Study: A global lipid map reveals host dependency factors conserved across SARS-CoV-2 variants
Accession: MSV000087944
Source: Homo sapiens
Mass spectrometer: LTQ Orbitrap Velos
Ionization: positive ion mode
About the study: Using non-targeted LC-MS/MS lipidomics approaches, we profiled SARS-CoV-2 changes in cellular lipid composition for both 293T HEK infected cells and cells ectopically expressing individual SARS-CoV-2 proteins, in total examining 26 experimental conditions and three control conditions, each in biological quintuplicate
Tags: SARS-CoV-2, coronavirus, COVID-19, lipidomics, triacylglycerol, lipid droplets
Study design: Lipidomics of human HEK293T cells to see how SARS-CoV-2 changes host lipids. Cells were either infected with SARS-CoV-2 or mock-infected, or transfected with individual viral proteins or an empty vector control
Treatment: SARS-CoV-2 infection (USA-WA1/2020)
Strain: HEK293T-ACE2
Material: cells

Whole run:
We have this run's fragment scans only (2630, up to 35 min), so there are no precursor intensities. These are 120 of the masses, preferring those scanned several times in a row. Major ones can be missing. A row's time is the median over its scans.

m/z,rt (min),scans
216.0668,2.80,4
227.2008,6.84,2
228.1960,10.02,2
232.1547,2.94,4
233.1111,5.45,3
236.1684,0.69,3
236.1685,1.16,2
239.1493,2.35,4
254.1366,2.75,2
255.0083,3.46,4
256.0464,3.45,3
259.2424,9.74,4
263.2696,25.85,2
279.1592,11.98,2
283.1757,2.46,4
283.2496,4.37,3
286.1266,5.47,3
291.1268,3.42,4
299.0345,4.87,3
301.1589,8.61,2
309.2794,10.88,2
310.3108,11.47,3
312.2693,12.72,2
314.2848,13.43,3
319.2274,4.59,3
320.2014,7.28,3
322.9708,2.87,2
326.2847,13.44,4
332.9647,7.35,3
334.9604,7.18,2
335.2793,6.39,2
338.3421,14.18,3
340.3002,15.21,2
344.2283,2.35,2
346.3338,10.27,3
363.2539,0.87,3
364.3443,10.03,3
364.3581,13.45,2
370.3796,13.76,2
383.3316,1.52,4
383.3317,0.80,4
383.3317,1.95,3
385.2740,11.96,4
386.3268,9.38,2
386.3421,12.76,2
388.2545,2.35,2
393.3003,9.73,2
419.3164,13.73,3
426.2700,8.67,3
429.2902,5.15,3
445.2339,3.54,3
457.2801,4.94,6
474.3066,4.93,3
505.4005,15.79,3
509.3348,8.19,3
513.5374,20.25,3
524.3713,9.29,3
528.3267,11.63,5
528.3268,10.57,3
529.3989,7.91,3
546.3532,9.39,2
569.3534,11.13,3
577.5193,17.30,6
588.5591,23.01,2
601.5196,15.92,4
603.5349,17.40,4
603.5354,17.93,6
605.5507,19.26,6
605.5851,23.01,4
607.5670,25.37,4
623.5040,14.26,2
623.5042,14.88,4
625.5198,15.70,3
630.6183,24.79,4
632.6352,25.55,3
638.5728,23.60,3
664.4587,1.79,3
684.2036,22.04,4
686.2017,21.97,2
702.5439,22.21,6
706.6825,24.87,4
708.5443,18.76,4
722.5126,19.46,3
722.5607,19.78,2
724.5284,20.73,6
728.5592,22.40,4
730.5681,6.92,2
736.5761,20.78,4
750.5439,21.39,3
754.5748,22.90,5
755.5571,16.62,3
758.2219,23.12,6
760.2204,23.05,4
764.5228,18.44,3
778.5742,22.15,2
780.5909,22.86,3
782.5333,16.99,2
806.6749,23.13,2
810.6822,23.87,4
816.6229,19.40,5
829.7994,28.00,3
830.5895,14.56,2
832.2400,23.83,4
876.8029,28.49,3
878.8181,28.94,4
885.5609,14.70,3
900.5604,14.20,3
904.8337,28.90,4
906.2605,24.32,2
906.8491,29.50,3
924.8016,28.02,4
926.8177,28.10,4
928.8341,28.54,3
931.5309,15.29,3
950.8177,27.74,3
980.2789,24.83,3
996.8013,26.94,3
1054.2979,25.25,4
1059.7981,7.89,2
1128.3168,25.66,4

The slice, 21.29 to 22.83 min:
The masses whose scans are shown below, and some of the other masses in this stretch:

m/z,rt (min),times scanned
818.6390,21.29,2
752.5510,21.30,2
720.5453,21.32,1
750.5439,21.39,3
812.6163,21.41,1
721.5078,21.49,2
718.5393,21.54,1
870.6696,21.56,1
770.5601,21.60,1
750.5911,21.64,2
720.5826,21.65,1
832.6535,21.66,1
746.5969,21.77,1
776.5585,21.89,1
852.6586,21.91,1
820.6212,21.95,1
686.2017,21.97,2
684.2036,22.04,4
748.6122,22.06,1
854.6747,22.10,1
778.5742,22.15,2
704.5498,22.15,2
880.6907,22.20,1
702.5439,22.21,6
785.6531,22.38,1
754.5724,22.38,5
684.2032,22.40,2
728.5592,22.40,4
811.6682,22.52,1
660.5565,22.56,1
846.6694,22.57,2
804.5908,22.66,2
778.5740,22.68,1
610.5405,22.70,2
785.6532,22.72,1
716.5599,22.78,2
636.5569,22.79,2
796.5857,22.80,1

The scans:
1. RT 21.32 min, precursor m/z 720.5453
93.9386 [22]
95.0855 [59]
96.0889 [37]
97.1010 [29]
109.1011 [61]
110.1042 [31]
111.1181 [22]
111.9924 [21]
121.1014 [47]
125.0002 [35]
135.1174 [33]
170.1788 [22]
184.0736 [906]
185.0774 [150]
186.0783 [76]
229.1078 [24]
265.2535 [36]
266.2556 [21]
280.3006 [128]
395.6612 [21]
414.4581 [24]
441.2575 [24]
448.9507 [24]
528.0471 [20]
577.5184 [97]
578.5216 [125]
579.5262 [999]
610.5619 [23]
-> Mass differences fit C2H8NO4P to 579.5262. By mass alone: 109.1011 C8H13+, 95.0855 C7H11+.

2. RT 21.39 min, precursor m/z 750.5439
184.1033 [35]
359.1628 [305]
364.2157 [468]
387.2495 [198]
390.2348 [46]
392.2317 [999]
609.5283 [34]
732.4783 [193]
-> Best ion formula, uncertain: C43H77NO7P+. This scan alone may not settle the call. (p = 0.74).
Fragment ions:
  m/z 364.2157 C21H33O3P+•
  m/z 359.1628 C17H28O6P+

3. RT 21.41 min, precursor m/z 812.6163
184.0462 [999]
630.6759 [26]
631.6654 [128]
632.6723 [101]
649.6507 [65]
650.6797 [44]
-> Best ion formula, uncertain: C46H87NO8P+.

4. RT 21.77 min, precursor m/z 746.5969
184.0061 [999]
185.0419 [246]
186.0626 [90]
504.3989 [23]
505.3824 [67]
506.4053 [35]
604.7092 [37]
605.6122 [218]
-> Best ion formula, uncertain: C42H83NO7P+. What was isolated is the M+2 isotope of that ion.

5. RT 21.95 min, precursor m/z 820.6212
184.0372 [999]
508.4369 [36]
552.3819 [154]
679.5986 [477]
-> Tentatively the lipid PC O-40:6 (C48H86NO7P, [M+H]+). This scan alone may not settle the call. (p = 0.70).
Fragment ions:
  m/z 552.3819 C31H55NO5P+
  m/z 184.0372 C4H11NO5P+

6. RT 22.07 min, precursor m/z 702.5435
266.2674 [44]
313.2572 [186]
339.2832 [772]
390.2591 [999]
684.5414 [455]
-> Best ion formula, uncertain: C39H77NO7P+.

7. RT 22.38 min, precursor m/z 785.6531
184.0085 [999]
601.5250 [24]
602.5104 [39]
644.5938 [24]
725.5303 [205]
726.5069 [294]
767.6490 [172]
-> Likely the lipid SM 40:2;O2 (C45H89N2O6P, [M+H]+). (p = 0.86)

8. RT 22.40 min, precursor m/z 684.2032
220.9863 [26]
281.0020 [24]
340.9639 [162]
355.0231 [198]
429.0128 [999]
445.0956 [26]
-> Reads as siloxane background ion. This scan alone may not settle the call. (p = 0.93)

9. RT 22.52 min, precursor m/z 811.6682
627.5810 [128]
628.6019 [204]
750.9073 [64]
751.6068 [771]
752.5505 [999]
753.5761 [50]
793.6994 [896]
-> Best ion formula, uncertain: C47H92N2O6P+. This scan alone may not settle the call. Much of the strong signal is not assigned to this ion.

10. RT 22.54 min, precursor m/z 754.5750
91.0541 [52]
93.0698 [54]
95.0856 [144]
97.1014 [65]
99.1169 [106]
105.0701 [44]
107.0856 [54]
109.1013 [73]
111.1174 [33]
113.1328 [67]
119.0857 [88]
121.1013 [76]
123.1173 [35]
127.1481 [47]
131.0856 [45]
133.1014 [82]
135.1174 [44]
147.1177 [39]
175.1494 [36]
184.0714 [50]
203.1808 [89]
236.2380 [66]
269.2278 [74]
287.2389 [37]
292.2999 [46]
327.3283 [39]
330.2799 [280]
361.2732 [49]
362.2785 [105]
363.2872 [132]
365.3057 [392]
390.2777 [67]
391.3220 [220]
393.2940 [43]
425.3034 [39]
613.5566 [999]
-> Ion C43H81NO7P+, likely [M+H]+ of C43H80NO7P; structure open. (p = 0.98).
Fragment ions:
  m/z 613.5566 C41H73O3+
  m/z 391.3220 C25H43O3+
  m/z 390.2777 C20H41NO4P+
  m/z 365.3057 C23H41O3+
  m/z 361.2732 C23H37O3+
  m/z 330.2799 C22H36NO+
  m/z 292.2999 C20H38N+
  m/z 269.2278 C20H29+
  m/z 236.2380 C16H30N+
  m/z 203.1808 C15H23+
  m/z 135.1174 C10H15+
  m/z 133.1014 C10H13+
  m/z 131.0856 C10H11+
  m/z 127.1481 C9H19+
  m/z 121.1013 C9H13+
  m/z 119.0857 C9H11+
  m/z 113.1328 C8H17+
  m/z 109.1013 C8H13+
  m/z 107.0856 C8H11+
  m/z 105.0701 C8H9+
  m/z 99.1169 C7H15+
  m/z 97.1014 C7H13+
  m/z 95.0856 C7H11+
  m/z 93.0698 C7H9+
  m/z 91.0541 C7H7+

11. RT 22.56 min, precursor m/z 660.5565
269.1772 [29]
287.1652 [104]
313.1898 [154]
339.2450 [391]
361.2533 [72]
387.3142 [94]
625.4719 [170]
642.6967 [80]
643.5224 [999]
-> Best ion formula, uncertain: C41H74NO5+. This scan alone may not settle the call.

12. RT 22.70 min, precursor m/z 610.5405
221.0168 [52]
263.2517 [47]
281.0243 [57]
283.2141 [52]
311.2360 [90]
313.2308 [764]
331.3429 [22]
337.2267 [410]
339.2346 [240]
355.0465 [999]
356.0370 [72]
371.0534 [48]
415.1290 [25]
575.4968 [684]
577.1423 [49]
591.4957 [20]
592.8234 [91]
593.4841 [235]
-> Best ion formula, uncertain: C37H72NO5+. Much of the strong signal is not assigned to this ion.

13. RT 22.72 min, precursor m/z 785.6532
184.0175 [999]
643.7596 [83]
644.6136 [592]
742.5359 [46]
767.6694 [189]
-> Best ion formula, uncertain: C45H90N2O6P+. This scan alone may not settle the call.

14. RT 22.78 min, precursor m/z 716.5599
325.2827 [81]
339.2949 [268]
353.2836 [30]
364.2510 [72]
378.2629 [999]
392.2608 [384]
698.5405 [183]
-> Best ion formula, uncertain: C40H79NO7P+. This scan alone may not settle the call.

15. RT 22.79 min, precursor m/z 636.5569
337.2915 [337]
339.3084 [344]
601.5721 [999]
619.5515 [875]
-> Composition C39H74NO5+; not identified further. This scan alone may not settle the call. Much of the strong signal is not assigned to this ion.

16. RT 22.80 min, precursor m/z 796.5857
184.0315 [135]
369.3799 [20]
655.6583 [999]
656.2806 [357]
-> Best ion formula, uncertain: C45H83NO8P+. Much of the strong signal is not assigned to this ion.

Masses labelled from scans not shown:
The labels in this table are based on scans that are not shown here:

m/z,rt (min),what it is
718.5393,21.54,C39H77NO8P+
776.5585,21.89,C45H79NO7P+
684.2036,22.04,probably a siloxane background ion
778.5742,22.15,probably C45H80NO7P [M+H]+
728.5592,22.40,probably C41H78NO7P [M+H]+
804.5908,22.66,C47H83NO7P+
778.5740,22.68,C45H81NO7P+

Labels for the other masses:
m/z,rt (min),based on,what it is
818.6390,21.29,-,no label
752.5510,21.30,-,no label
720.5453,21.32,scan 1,no label
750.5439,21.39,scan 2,tentatively C43H77NO7P+
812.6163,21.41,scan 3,tentatively C46H87NO8P+
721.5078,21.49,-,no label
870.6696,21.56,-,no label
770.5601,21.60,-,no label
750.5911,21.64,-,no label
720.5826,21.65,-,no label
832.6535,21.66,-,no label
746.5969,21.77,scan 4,perhaps an isotope peak of C42H83NO7P+
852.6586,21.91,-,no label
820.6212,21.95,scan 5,"tentatively PC O-40:6, C48H86NO7P [M+H]+"
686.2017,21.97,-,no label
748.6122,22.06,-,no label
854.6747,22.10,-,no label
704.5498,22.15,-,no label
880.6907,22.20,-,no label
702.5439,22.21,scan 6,tentatively C39H77NO7P+
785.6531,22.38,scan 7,"likely SM 40:2;O2, C45H89N2O6P [M+H]+"
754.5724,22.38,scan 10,probably C43H80NO7P [M+H]+
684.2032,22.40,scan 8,probably a siloxane background ion
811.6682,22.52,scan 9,tentatively C47H92N2O6P+ (the spectrum may be mixed)
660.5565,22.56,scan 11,tentatively C41H74NO5+
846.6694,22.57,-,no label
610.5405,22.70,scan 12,tentatively C37H72NO5+ (the spectrum may be mixed)
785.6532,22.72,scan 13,tentatively C45H90N2O6P+
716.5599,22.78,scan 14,tentatively C40H79NO7P+
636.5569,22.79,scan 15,probably C39H74NO5+ (the spectrum may be mixed)
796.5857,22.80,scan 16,tentatively C45H83NO8P+ (the spectrum may be mixed)